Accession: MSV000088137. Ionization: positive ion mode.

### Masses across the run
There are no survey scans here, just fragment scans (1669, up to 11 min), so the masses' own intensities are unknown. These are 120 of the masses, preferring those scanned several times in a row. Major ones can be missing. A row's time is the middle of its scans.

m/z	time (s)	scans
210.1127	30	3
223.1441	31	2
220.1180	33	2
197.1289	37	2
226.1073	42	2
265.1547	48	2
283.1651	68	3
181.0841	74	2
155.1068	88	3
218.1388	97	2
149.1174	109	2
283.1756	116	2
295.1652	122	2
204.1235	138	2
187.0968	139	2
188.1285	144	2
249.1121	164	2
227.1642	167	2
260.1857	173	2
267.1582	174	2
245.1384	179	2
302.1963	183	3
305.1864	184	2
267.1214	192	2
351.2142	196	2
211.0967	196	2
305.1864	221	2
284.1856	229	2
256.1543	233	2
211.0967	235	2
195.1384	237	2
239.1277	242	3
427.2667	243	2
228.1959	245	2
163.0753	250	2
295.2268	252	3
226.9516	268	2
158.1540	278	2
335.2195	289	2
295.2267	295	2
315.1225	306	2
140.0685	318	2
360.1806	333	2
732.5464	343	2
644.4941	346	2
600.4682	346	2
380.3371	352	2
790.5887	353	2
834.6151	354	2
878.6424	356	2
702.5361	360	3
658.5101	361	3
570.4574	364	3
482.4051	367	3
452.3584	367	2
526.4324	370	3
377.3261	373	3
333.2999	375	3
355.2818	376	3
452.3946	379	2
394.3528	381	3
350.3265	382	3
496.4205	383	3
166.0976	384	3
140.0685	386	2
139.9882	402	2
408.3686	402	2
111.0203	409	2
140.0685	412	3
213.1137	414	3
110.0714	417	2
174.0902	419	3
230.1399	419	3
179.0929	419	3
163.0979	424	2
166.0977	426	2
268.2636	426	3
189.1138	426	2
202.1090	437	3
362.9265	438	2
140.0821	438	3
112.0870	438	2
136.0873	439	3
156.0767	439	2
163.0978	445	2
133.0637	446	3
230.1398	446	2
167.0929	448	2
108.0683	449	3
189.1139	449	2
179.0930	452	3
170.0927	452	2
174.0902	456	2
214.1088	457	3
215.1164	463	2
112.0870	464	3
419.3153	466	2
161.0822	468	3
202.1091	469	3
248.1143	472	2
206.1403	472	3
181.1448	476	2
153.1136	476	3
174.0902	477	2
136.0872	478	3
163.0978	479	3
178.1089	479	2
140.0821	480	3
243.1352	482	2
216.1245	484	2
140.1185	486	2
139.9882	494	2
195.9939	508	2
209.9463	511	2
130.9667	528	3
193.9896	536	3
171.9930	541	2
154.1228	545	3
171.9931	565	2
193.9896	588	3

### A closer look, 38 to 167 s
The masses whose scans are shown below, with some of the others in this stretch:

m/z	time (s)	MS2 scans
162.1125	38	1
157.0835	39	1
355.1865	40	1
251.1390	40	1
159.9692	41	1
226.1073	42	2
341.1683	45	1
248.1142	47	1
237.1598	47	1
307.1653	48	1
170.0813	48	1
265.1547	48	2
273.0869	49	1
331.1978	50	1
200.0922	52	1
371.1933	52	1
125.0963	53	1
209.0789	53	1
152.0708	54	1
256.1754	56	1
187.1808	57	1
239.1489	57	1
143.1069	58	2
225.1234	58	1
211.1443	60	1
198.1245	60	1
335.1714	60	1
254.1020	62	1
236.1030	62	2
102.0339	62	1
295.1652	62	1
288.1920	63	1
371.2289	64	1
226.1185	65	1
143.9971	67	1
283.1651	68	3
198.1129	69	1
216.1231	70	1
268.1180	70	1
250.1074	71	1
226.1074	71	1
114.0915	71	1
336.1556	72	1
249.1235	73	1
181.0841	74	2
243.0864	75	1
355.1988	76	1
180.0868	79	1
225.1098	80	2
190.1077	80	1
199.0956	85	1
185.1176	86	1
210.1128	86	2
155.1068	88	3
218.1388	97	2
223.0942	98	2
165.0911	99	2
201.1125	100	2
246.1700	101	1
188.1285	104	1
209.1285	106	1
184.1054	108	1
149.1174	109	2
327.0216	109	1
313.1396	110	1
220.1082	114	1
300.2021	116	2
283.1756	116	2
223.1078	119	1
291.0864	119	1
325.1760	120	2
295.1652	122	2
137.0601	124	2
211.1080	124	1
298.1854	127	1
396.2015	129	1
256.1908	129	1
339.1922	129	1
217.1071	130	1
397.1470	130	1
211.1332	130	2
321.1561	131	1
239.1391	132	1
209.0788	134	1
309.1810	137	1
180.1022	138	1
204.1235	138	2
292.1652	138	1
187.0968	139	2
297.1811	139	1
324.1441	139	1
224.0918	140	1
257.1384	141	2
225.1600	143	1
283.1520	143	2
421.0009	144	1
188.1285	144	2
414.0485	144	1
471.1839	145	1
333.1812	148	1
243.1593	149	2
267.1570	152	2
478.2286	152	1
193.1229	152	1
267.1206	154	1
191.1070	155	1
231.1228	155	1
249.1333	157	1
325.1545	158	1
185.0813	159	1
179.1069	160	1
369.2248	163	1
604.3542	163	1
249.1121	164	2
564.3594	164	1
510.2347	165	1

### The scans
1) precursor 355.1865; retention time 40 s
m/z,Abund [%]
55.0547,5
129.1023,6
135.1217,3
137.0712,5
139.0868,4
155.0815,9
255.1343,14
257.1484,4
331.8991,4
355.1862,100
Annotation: Tentative composition C17H27N2O6+. This scan alone may not settle the call. Estimated probability 0.80.
Peaks: 55.0547 C4H7+; 129.1023 C6H13N2O+; 137.0712 C7H9N2O+; 139.0868 C7H11N2O+; 155.0815 C7H11N2O2+; 255.1343 C12H19N2O4+; 355.1862 precursor

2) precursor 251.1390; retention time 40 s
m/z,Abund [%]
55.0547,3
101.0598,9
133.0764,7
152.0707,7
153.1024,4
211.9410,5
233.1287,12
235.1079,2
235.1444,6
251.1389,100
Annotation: The ion is C13H19N2O3+. Estimated probability 0.92.
Peaks: 55.0547 C4H7+; 101.0598 C5H9O2+; 133.0764 C8H9N2+; 152.0707 C8H10NO2+ (loss of C5H9NO); 153.1024 C8H13N2O+ (loss of C5H6O2); 233.1287 C13H17N2O2+ (loss of H2O); 235.1079 C12H15N2O3+ (loss of CH4); 251.1389 precursor

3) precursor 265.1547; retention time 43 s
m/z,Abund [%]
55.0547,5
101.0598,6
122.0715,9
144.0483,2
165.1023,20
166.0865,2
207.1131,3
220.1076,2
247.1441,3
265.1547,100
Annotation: The ion is C14H21N2O3+. Estimated probability 0.99.
Peaks: 55.0547 C4H7+; 101.0598 C5H9O2+; 165.1023 C9H13N2O+; 166.0865 C9H12NO2+ (loss of C5H9NO); 207.1131 C11H15N2O2+ (loss of C3H6O); 247.1441 C14H19N2O2+ (loss of H2O); 265.1547 precursor

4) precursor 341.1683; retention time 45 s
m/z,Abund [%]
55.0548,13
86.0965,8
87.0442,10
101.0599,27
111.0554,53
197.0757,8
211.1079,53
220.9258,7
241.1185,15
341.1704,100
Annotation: Tentative composition C14H26N2NaO6+. Another ion of the same compound would help confirm this. Estimated probability 0.78.
Peaks: 55.0548 C4H7+; 86.0965 C5H12N+; 87.0442 C4H7O2+; 101.0599 C5H9O2+; 111.0554 C5H7N2O+; 211.1079 C10H15N2O3+; 241.1185 C11H17N2O4+; 341.1704 precursor

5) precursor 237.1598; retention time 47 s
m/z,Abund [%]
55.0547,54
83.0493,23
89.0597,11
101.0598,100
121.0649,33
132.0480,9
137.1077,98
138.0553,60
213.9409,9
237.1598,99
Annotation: The ion is C13H21N2O2+. Estimated probability 0.99.
Peaks: 55.0547 C4H7+; 83.0493 C5H7O+; 101.0598 C5H9O2+; 121.0649 C8H9O+; 137.1077 C8H13N2+; 138.0553 C7H8NO2+ (loss of C6H13N); 237.1598 precursor

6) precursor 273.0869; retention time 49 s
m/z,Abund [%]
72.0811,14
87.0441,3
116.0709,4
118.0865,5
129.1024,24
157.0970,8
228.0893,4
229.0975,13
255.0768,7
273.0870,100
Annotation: Formula C14H12N2O4 ([M+H]+), rings plus double bonds: 10. No structure assigned.
Peaks: 87.0441 C4H7O2+; 228.0893 C13H12N2O2+•; 229.0975 C13H13N2O2+ (loss of CO2); 255.0768 C14H11N2O3+ (loss of H2O); 273.0870 precursor

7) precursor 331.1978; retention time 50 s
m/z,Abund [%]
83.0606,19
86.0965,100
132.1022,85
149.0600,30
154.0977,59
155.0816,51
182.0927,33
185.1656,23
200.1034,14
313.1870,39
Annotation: Ion C14H27N4O5+, likely [M+H]+ of C14H26N4O5; structure open. Estimated probability 0.96.
Peaks: 83.0606 C4H7N2+; 86.0965 C5H12N+; 132.1022 C6H14NO2+; 149.0600 C9H9O2+; 154.0977 C7H12N3O+; 155.0816 C7H11N2O2+; 182.0927 C8H12N3O2+; 185.1656 C10H21N2O+; 200.1034 C8H14N3O3+; 313.1870 C14H25N4O4+ (loss of H2O)

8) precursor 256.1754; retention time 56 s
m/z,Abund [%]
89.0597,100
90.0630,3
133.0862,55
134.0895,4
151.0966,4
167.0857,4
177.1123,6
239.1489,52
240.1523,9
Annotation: C10H22O6, seen as [M+NH4]+; assigned to pentaethylene glycol, OCCOCCOCCOCCOCCO. Estimated probability 0.91. Class: Organooxygen compounds.
Chance of each structure for C10H22O6 [M+NH4]+: pentaethylene glycol, OCCOCCOCCOCCOCCO: 0.91; something else: 0.09
Peaks: 89.0597 C4H9O2+ from *CCOCCO; 133.0862 C6H13O3+ from *CCOCCOCCO; 151.0966 C6H15O4+ from *OCCOCCOCCO; 177.1123 C8H17O4+ from *CCOCCOCCOCCO; 239.1489 C10H23O6+ (loss of NH3)

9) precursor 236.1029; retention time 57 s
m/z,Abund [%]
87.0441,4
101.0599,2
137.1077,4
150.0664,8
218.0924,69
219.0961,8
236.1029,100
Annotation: Ion C11H14N3O3+, likely [M+H]+ of C11H13N3O3; structure open. Estimated probability 0.97. Class: Carboxylic acids and derivatives.
Chance of each structure for C11H13N3O3 [M+H]+: 4-[(2-oxo-1,3-dihydrobenzimidazol-5-yl)amino]butanoic acid, O=C(O)CCCNc1ccc2[nH]c(=O)[nH]c2c1: 0.49; something else: 0.51
Peaks: 87.0441 C4H7O2+; 137.1077 C8H13N2+ (loss of C3HNO3); 150.0664 C7H8N3O+ (loss of C4H6O2); 218.0924 C11H12N3O2+ (loss of H2O); 236.1029 precursor

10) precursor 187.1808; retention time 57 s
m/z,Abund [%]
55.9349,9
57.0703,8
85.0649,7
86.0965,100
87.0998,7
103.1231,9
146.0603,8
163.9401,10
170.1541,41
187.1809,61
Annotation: Ion C10H23N2O+, likely [M+H]+ of C10H22N2O; structure open. Estimated probability 0.98. Class: Carboximidic acids and derivatives.
Peaks: 57.0703 C4H9+; 85.0649 C5H9O+; 86.0965 C5H12N+; 103.1231 C5H15N2+ (loss of C5H8O); 170.1541 C10H20NO+ (loss of NH3); 187.1809 precursor

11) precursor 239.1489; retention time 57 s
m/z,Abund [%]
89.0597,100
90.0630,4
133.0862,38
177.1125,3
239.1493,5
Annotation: Elutes with scan 8, and the two masses fit one molecule, C10H22O6, as [M+NH4]+ there and [M+H]+ here. So this ion is probably C10H23O6+.
Peaks: 89.0597 C4H9O2+; 133.0862 C6H13O3+; 239.1493 precursor

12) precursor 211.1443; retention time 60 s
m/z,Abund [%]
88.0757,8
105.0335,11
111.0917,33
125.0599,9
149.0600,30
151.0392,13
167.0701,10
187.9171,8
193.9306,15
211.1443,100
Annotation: Ion C11H19N2O2+, likely [M+H]+ of C11H18N2O2; structure open.

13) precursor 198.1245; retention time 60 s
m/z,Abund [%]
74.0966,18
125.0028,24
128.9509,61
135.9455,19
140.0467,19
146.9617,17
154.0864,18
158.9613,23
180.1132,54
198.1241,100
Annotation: Neutral losses: H2O to 180.1132. Small ions: 154.0864 C8H12NO2+, 74.0966 C4H12N+. Formula: undetermined. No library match.

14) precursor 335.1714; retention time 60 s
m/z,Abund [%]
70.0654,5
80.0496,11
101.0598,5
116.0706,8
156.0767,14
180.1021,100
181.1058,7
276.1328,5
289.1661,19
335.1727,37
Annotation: Ion C16H23N4O4+, likely [M+H]+ of C16H22N4O4; structure open. Estimated probability 0.80. Class: Carboxylic acids and derivatives.
Chance of each structure for C16H22N4O4 [M+H]+: CCC=CC(=O)N1CCCC1C(=O)NC(Cc1cnc[nH]1)C(=O)O (in silico): 0.11; something else: 0.89
Peaks: 70.0654 C4H8N+; 80.0496 C5H6N+; 101.0598 C5H9O2+; 116.0706 C5H10NO2+; 156.0767 C6H10N3O2+; 180.1021 C10H14NO2+; 289.1661 C15H21N4O2+ (loss of CH2O2); 335.1727 precursor

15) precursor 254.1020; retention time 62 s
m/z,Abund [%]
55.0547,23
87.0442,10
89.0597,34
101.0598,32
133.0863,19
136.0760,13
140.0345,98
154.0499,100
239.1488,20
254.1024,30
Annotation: The ion is C12H16NO5+. Estimated probability 0.99.
Peaks: 55.0547 C4H7+; 87.0442 C4H7O2+; 89.0597 C4H9O2+; 101.0598 C5H9O2+; 133.0863 C6H13O3+; 136.0760 C8H10NO+; 140.0345 C6H6NO3+; 154.0499 C7H8NO3+; 254.1024 precursor

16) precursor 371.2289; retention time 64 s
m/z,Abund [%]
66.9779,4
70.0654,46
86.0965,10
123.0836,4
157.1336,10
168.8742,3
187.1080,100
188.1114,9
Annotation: Ion C17H31N4O5+, likely [M+H]+ of C17H30N4O5; structure open. Estimated probability 0.99. Class: Polypeptides.
Peaks: 70.0654 C4H8N+; 86.0965 C5H12N+; 157.1336 C8H17N2O+; 187.1080 C8H15N2O3+

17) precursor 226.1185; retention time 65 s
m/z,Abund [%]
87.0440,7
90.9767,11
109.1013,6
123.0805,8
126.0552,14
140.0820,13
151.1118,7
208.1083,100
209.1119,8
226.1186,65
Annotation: Ion C10H16N3O3+, likely [M+H]+ of C10H15N3O3; structure open. Estimated probability 0.94.
Chance of each structure for C10H15N3O3 [M+H]+: O=C(O)CCCn1nc2n(c1=O)CCCC2: 0.07; 4-[(4-methoxy-6-methylpyrimidin-2-yl)amino]butanoic acid, COc1cc(C)nc(NCCCC(=O)O)n1: 0.07; something else: 0.86
Peaks: 87.0440 C4H7O2+; 109.1013 C8H13+; 123.0805 C8H11O+; 126.0552 C6H8NO2+; 140.0820 C6H10N3O+ (loss of C4H6O2); 208.1083 C10H14N3O2+ (loss of H2O); 226.1186 precursor

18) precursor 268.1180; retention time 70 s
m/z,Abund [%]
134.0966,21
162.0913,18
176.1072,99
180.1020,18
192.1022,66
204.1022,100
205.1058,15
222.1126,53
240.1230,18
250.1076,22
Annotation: The ion is C13H18NO5+. Estimated probability 0.99.
Peaks: 134.0966 C9H12N+; 162.0913 C10H12NO+; 176.1072 C11H14NO+ (loss of C2H4O4); 180.1020 C10H14NO2+ (loss of C3H4O3); 192.1022 C11H14NO2+ (loss of C2H4O3); 204.1022 C12H14NO2+ (loss of CH2O2 + H2O); 222.1126 C12H16NO3+ (loss of CH2O2); 240.1230 C12H18NO4+ (loss of CO); 250.1076 C13H16NO4+ (loss of H2O)

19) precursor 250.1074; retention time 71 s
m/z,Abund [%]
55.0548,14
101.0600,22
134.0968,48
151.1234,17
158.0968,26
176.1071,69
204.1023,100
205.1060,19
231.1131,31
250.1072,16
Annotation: The ion is C13H16NO4+. Estimated probability 1.00.
Peaks: 55.0548 C4H7+; 101.0600 C5H9O2+; 134.0968 C9H12N+; 158.0968 C11H12N+ (loss of C2H4O4); 176.1071 C11H14NO+ (loss of C2H2O3); 204.1023 C12H14NO2+ (loss of CH2O2); 250.1072 precursor

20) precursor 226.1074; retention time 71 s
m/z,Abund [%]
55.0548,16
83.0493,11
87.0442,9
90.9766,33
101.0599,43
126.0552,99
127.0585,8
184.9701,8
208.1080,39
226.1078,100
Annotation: Ion C11H16NO4+, likely [M+H]+ of C11H15NO4; structure open. This scan alone may not settle the call. Estimated probability 0.87.
Peaks: 55.0548 C4H7+; 83.0493 C5H7O+; 87.0442 C4H7O2+; 101.0599 C5H9O2+; 126.0552 C6H8NO2+; 226.1078 precursor

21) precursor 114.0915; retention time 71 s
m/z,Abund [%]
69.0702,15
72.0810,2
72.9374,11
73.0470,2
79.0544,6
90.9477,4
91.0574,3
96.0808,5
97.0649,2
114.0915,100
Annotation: [M+H]+ of C6H11NO; best candidate, uncertain: Caprolactam, OC1=NCCCCC1. Estimated probability 0.65.
Chance of each structure: Caprolactam, OC1=NCCCCC1 as [M+H]+: 0.65; Aminocaproic acid, NCCCCCC(=O)O as [M+H-H2O]+: 0.04; something else: 0.31
Peaks: 69.0702 C5H9+ (loss of CH3NO); 72.0810 C4H10N+ (loss of C2H2O); 79.0544 C6H7+ (loss of H2O + NH3); 96.0808 C6H10N+ (loss of H2O); 97.0649 C6H9O+ (loss of NH3); 114.0915 precursor

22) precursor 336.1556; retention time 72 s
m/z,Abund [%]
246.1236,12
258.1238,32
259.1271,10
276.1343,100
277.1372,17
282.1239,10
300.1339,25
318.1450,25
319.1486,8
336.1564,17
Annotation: Ion C16H22N3O5+, likely [M+H]+ of C16H21N3O5; structure open. Estimated probability 0.95.
Peaks: 246.1236 C13H16N3O2+ (loss of C3H6O3); 258.1238 C14H16N3O2+ (loss of C2H6O3); 276.1343 C14H18N3O3+ (loss of C2H4O2); 282.1239 C16H16N3O2+ (loss of 3 H2O); 300.1339 C16H18N3O3+ (loss of 2 H2O); 318.1450 C16H20N3O4+ (loss of H2O); 336.1564 precursor

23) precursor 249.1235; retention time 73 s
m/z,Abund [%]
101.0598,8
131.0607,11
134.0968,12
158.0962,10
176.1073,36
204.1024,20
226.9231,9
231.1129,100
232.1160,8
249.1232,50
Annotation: The ion is C13H17N2O3+. Estimated probability 0.97.
Peaks: 101.0598 C5H9O2+; 131.0607 C8H7N2+; 134.0968 C9H12N+; 158.0962 C11H12N+ (loss of C2H5NO3); 176.1073 C11H14NO+ (loss of C2H3NO2); 204.1024 C12H14NO2+ (loss of CH3NO); 231.1129 C13H15N2O2+ (loss of H2O); 249.1232 precursor

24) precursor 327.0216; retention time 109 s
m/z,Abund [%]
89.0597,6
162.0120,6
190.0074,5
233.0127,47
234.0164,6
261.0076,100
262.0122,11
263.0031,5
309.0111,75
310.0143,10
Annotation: [M+H]+ of C11H10N4O4S2; best candidate, uncertain: Hirudonucleodisulfide b, CSc1c(C(O)CO)sc2nc3[nH]c(=O)[nH]c(=O)c3nc12. Estimated probability 0.68. Class: Pteridines and derivatives.
Chance of each structure for C11H10N4O4S2 [M+H]+: Hirudonucleodisulfide b, CSc1c(C(O)CO)sc2nc3[nH]c(=O)[nH]c(=O)c3nc12: 0.68; something else: 0.32
Peaks: 162.0120 C7H4N3S+; 233.0127 C9H5N4O2S+ (loss of C2H6O2S); 309.0111 C11H9N4O3S2+ (loss of H2O)

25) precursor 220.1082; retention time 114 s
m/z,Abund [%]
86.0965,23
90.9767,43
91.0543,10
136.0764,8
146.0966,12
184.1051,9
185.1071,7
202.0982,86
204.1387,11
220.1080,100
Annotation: Tentative composition C11H14N3O2+. Estimated probability 0.79.
Peaks: 91.0543 C7H7+; 136.0764 C8H10NO+ (loss of C3H4N2O); 146.0966 C10H12N+ (loss of CH2N2O2); 202.0982 C11H12N3O+ (loss of H2O); 220.1080 precursor

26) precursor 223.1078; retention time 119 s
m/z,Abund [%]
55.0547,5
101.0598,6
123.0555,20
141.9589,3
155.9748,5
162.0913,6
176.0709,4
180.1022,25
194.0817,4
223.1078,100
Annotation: The ion is C11H15N2O3+. Estimated probability 0.95.
Peaks: 55.0547 C4H7+; 101.0598 C5H9O2+; 123.0555 C6H7N2O+; 162.0913 C10H12NO+ (loss of CH3NO2); 176.0709 C10H10NO2+ (loss of CH5NO); 180.1022 C10H14NO2+ (loss of HNCO); 194.0817 C10H12NO3+ (loss of CH3N); 223.1078 precursor

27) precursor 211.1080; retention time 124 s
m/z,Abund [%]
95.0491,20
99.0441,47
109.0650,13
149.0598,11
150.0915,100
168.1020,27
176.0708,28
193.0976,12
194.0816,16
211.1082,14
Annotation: Ion C10H15N2O3+, likely [M+H]+ of C10H14N2O3; structure open. Estimated probability 0.92.
Peaks: 95.0491 C6H7O+; 99.0441 C5H7O2+; 109.0650 C7H9O+; 149.0598 C9H9O2+ (loss of CH6N2O); 150.0915 C9H12NO+ (loss of CH3NO2); 168.1020 C9H14NO2+ (loss of HNCO); 176.0708 C10H10NO2+ (loss of H2O + NH3); 193.0976 C10H13N2O2+ (loss of H2O); 194.0816 C10H12NO3+ (loss of NH3); 211.1082 precursor

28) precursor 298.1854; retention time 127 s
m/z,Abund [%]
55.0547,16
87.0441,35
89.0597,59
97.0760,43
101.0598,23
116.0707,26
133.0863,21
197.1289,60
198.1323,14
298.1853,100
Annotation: Small ions: 133.0863 C6H13O3+, 116.0707 C5H10NO2+, 101.0598 C5H9O2+, 97.0760 C5H9N2+, 89.0597 C4H9O2+, 87.0441 C4H7O2+, 55.0547 C4H7+. Formula: undetermined. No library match.

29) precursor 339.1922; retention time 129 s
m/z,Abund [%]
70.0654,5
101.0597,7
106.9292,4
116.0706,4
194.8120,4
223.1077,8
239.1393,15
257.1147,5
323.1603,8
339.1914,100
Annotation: Ion C17H27N2O5+, likely [M+H]+ of C17H26N2O5; structure open. This scan alone may not settle the call. Estimated probability 0.75.
Peaks: 70.0654 C4H8N+; 101.0597 C5H9O2+; 116.0706 C5H10NO2+; 223.1077 C11H15N2O3+; 239.1393 C12H19N2O3+; 323.1603 C16H23N2O5+ (loss of CH4); 339.1914 precursor

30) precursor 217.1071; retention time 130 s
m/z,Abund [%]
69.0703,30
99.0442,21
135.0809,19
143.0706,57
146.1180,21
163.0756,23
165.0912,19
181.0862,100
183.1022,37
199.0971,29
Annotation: Formula only (level 4): ion C10H17O5+; adduct uncertain.
Peaks: 69.0703 C5H9+; 99.0442 C5H7O2+; 135.0809 C9H11O+; 143.0706 C7H11O3+ (loss of C3H6O2); 163.0756 C10H11O2+ (loss of 3 H2O); 181.0862 C10H13O3+ (loss of 2 H2O); 199.0971 C10H15O4+ (loss of H2O)

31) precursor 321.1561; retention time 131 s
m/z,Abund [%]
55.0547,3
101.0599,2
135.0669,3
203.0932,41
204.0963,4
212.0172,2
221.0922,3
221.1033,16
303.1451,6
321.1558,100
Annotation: Formula C15H20N4O4 ([M+H]+), rings plus double bonds: 8. No structure assigned.
Peaks: 55.0547 C4H7+; 101.0599 C5H9O2+; 135.0669 C6H7N4+; 203.0932 C10H11N4O+; 221.0922 C11H13N2O3+; 221.1033 C10H13N4O2+; 303.1451 C15H19N4O3+ (loss of H2O); 321.1558 precursor

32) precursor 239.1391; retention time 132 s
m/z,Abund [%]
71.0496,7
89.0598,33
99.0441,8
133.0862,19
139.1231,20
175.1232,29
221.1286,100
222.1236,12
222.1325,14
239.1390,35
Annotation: The ion is C12H19N2O3+. Estimated probability 1.00.
Peaks: 71.0496 C4H7O+; 99.0441 C5H7O2+; 139.1231 C8H15N2+; 175.1232 C11H15N2+ (loss of CH2O2 + H2O); 221.1286 C12H17N2O2+ (loss of H2O); 239.1390 precursor

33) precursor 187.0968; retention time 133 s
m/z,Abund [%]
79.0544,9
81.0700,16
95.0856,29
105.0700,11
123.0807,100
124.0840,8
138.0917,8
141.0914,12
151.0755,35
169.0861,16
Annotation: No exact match. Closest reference: Azelaic acid, O=C(O)CCCCCCCC(=O)O ([M+H]+ 189.1121), shifted by -2.0157 (-H2). (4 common, 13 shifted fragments) Likely C9H14O4, observed as [M+H]+. Treat the relationship as a lead only.
Peaks: 79.0544 C6H7+; 81.0700 C6H9+; 95.0856 C7H11+ (loss of C2H4O4); 105.0700 C8H9+; 123.0807 C8H11O+ (loss of CH2O2 + H2O); 141.0914 C8H13O2+ (loss of CH2O2); 151.0755 C9H11O2+ (loss of 2 H2O); 169.0861 C9H13O3+ (loss of H2O)

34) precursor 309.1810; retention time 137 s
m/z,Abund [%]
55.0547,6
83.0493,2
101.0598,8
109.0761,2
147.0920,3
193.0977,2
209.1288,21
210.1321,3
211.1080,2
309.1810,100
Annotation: Tentative composition C16H25N2O4+. Estimated probability 0.58.
Peaks: 55.0547 C4H7+; 83.0493 C5H7O+; 101.0598 C5H9O2+; 109.0761 C6H9N2+; 147.0920 C9H11N2+; 193.0977 C10H13N2O2+; 209.1288 C11H17N2O2+; 211.1080 C10H15N2O3+ (loss of C6H10O); 309.1810 precursor

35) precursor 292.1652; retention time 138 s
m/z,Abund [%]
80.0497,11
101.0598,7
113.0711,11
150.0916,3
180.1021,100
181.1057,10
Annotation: Tentative composition C15H22N3O3+. Estimated probability 0.68.
Peaks: 80.0497 C5H6N+; 101.0598 C5H9O2+; 113.0711 C5H9N2O+; 180.1021 C10H14NO2+

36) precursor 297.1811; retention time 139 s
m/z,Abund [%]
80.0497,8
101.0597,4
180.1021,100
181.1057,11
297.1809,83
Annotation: Tentative composition C15H25N2O4+. Another ion of the same compound would help confirm this. Estimated probability 0.88.
Peaks: 80.0497 C5H6N+; 101.0597 C5H9O2+; 180.1021 C10H14NO2+; 297.1809 precursor

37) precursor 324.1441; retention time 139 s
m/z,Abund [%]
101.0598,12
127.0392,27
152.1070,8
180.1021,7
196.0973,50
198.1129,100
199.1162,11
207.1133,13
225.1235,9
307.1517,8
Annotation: Ion C16H22NO6+, likely [M+H]+ of C16H21NO6; structure open. Estimated probability 0.84.
Peaks: 101.0598 C5H9O2+; 127.0392 C6H7O3+; 152.1070 C9H14NO+; 180.1021 C10H14NO2+; 196.0973 C10H14NO3+; 198.1129 C10H16NO3+

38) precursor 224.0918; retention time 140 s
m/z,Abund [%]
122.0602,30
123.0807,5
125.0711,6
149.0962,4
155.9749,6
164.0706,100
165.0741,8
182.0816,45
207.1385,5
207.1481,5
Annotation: Ion C11H14NO4+, likely [M+H]+ of C11H13NO4; structure open. Estimated probability 0.95. Class: Phenylpropanoic acids.
Chance of each structure for C11H13NO4 [M+H]+: 3-(3-acetamido-4-hydroxyphenyl)propanoic acid, CC(=O)Nc1cc(CCC(=O)O)ccc1O: 0.26; something else: 0.74
Peaks: 122.0602 C7H8NO+; 123.0807 C8H11O+; 149.0962 C10H13O+ (loss of CHNO3); 164.0706 C9H10NO2+ (loss of C2H4O2); 182.0816 C9H12NO3+ (loss of C2H2O)

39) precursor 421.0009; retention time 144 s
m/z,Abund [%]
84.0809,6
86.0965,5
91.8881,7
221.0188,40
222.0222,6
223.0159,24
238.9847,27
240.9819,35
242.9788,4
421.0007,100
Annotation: Small ions: 86.0965 C5H12N+, 84.0809 C5H10N+. Formula: undetermined. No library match.

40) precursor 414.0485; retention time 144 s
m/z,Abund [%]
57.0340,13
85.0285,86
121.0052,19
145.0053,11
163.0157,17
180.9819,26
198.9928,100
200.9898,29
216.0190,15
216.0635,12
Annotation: Level 3: C12H19Cl3O8 | [M+NH4]+ | Sucralose or isomer | OCC1OC(OC2(CCl)OC(CCl)C(O)C2O)C(O)C(O)C1Cl. Belongs to Organic oxygen compounds / Organooxygen compounds.
Peaks: 85.0285 C4H5O2+; 121.0052 C4H6ClO2+; 145.0053 C6H6ClO2+; 163.0157 C6H8ClO3+; 180.9819 C6H7Cl2O2+; 198.9928 C6H9Cl2O3+

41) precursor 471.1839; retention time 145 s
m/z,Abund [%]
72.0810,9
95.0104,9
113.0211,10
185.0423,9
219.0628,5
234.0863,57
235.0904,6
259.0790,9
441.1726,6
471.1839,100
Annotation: Ion C20H32NaO11+, likely [M+Na]+ of C20H32O11; structure open. Estimated probability 0.96. Class: Benzene and substituted derivatives.
Chance of each structure for C20H32O11 [M+Na]+: COc1cc(CCCO)cc(OC)c1OC(CO)COC1OC(CO)C(O)C(O)C1O (in silico): 0.19; COc1cc(OC(CO)COC2OC(CO)C(O)C(O)C2O)c(OC)cc1CCCO: 0.13; something else: 0.68
Peaks: 95.0104 C3H4NaO2+; 113.0211 C3H6NaO3+; 185.0423 C6H10NaO5+; 219.0628 C10H12NaO4+; 234.0863 C11H15NaO4+•; 259.0790 C9H16NaO7+; 441.1726 C19H30NaO10+ (loss of CH2O); 471.1839 precursor

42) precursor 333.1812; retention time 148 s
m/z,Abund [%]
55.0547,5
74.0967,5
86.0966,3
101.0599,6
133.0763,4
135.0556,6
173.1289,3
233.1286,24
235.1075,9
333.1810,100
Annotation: Ion C18H25N2O4+, likely [M+H]+ of C18H24N2O4; structure open. This scan alone may not settle the call. Estimated probability 0.77.
Peaks: 55.0547 C4H7+; 74.0967 C4H12N+; 86.0966 C5H12N+; 101.0599 C5H9O2+; 133.0763 C8H9N2+; 135.0556 C7H7N2O+; 173.1289 C8H17N2O2+; 233.1286 C13H17N2O2+; 235.1075 C12H15N2O3+ (loss of C6H10O); 333.1810 precursor

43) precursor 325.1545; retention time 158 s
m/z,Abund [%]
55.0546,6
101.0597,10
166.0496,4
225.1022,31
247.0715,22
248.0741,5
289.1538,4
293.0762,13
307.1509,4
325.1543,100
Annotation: Ion C19H21N2O3+, likely [M+H]+ of C19H20N2O3; structure open. Estimated probability 0.82.
Chance of each structure for C19H20N2O3 [M+H]+: Ditazole, OCCN(CCO)c1nc(-c2ccccc2)c(-c2ccccc2)o1: 0.25; something else: 0.75
Peaks: 55.0546 C4H7+; 101.0597 C5H9O2+; 166.0496 C8H8NO3+; 225.1022 C14H13N2O+; 325.1543 precursor

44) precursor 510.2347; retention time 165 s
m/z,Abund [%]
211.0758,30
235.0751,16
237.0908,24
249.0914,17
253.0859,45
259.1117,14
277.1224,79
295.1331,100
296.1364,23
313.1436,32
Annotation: Ion C25H36NO10+, likely [M+NH4]+ of C25H32O10; structure open. Estimated probability 0.98.
Peaks: 211.0758 C14H11O2+; 235.0751 C16H11O2+; 237.0908 C16H13O2+; 249.0914 C17H13O2+; 253.0859 C16H13O3+; 259.1117 C19H15O+; 277.1224 C19H17O2+; 313.1436 C19H21O4+

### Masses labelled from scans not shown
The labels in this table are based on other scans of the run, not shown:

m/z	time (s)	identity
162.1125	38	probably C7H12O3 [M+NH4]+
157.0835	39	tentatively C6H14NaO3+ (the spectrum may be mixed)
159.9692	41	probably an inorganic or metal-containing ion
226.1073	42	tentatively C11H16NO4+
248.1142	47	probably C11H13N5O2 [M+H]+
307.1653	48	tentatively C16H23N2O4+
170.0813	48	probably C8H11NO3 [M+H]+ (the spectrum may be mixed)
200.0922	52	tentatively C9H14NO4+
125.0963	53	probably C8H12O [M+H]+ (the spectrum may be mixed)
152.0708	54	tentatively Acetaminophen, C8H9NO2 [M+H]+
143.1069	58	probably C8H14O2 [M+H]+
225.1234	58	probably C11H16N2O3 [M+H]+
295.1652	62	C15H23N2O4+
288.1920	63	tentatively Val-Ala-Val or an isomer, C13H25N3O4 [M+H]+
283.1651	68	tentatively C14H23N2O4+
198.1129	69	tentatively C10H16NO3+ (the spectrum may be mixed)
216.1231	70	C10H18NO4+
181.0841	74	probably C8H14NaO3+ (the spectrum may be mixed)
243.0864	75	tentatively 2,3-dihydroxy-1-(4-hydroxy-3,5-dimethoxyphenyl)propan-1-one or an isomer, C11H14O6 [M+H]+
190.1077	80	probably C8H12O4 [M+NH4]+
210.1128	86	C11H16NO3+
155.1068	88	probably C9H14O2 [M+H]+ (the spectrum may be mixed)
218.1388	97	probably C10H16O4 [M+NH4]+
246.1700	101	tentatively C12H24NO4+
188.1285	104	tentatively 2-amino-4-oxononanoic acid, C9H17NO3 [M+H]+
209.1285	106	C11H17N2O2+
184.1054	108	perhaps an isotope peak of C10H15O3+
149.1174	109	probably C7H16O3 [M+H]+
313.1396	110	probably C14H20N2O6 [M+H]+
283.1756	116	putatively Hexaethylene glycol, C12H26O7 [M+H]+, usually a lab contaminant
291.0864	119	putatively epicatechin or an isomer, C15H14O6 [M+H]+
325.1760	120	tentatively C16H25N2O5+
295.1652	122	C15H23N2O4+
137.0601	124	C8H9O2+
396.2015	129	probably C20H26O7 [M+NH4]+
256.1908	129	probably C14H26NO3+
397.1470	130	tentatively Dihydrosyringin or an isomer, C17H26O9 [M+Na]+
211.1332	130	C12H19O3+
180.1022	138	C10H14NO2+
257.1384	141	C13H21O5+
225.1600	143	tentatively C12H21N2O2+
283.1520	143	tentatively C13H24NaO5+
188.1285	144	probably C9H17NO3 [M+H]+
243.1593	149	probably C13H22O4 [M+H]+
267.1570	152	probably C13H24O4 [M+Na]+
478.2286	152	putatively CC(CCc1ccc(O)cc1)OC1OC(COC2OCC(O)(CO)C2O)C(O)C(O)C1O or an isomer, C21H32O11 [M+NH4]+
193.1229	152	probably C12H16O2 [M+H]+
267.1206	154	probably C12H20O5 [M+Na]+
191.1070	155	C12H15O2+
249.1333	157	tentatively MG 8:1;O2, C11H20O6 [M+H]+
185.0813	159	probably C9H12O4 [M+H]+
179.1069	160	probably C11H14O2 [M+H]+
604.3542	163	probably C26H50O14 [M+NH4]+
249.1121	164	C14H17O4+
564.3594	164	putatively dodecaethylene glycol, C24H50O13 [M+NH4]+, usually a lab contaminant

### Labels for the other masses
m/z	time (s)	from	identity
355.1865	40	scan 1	tentatively C17H27N2O6+
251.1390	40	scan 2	C13H19N2O3+
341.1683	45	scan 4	tentatively C14H26N2NaO6+
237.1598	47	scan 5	C13H21N2O2+
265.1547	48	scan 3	C14H21N2O3+
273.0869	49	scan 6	probably C14H12N2O4 [M+H]+
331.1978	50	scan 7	probably C14H26N4O5 [M+H]+
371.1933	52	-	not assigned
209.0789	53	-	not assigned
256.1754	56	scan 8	pentaethylene glycol, C10H22O6 [M+NH4]+, usually a lab contaminant
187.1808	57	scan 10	probably C10H22N2O [M+H]+
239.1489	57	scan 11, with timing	probably [M+H]+ of the molecule that gives 256.1754 (pentaethylene glycol), usually a lab contaminant
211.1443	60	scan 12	probably C11H18N2O2 [M+H]+
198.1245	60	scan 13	not assigned
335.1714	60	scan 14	probably C16H22N4O4 [M+H]+
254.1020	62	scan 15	C12H16NO5+
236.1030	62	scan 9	probably C11H13N3O3 [M+H]+
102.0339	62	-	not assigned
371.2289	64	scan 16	probably C17H30N4O5 [M+H]+
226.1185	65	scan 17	probably C10H15N3O3 [M+H]+
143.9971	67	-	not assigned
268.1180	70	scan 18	C13H18NO5+
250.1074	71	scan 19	C13H16NO4+
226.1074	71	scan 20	probably C11H15NO4 [M+H]+
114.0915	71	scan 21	tentatively Caprolactam, C6H11NO [M+H]+, usually a lab contaminant
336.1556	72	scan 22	probably C16H21N3O5 [M+H]+
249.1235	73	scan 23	C13H17N2O3+
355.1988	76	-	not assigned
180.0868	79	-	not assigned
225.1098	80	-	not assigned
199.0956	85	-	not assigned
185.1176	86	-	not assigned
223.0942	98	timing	probably [M+Na]+ of the molecule that gives 218.1388 (C10H16O4)
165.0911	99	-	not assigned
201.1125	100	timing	probably [M+H]+ of the molecule that gives 218.1388 (C10H16O4)
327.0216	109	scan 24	tentatively Hirudonucleodisulfide b, C11H10N4O4S2 [M+H]+
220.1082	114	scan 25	tentatively C11H14N3O2+
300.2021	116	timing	probably [M+NH4]+ of the molecule that gives 283.1756 (putatively Hexaethylene glycol), usually a lab contaminant
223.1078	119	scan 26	C11H15N2O3+
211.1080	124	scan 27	probably C10H14N2O3 [M+H]+
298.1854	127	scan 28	not assigned
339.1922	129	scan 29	probably C17H26N2O5 [M+H]+
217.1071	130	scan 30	C10H17O5+
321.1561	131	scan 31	probably C15H20N4O4 [M+H]+
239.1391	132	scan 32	C12H19N2O3+
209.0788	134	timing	probably [M+Na]+ of the molecule that gives 187.0968 (C9H14O4)
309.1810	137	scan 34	tentatively C16H25N2O4+
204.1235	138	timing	probably [M+NH4]+ of the molecule that gives 187.0968 (C9H14O4)
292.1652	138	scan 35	tentatively C15H22N3O3+
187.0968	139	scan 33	probably C9H14O4 [M+H]+
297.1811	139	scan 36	tentatively C15H25N2O4+
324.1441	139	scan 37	probably C16H21NO6 [M+H]+
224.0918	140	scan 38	probably C11H13NO4 [M+H]+
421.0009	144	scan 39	not assigned
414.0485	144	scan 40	tentatively Sucralose or an isomer, C12H19Cl3O8 [M+NH4]+
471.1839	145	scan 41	probably C20H32O11 [M+Na]+
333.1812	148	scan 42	probably C18H24N2O4 [M+H]+
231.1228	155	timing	probably [M+H-H2O]+ of the molecule that gives 249.1333 (tentatively MG 8:1;O2)
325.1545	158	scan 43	probably C19H20N2O3 [M+H]+
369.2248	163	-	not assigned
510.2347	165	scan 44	probably C25H32O10 [M+NH4]+

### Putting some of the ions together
- At 56 s, 2 masses probably come from one molecule, pentaethylene glycol (C10H22O6), usually a lab contaminant: 256.1754 [M+NH4]+ and 239.1489 [M+H]+.
- At 97 s, 3 masses probably come from one molecule, C10H16O4: 218.1388 [M+NH4]+, 201.1125 [M+H]+ and 223.0942 [M+Na]+.
- At 116 s, 2 masses probably come from one molecule, putatively Hexaethylene glycol (C12H26O7), usually a lab contaminant: 283.1756 [M+H]+ and 300.2021 [M+NH4]+.
- At 139 s, 3 masses probably come from one molecule, C9H14O4: 187.0968 [M+H]+, 209.0788 [M+Na]+ and 204.1235 [M+NH4]+.
- At 157 s, 2 masses probably come from one molecule, tentatively MG 8:1;O2 (C11H20O6): 249.1333 [M+H]+ and 231.1228 [M+H-H2O]+.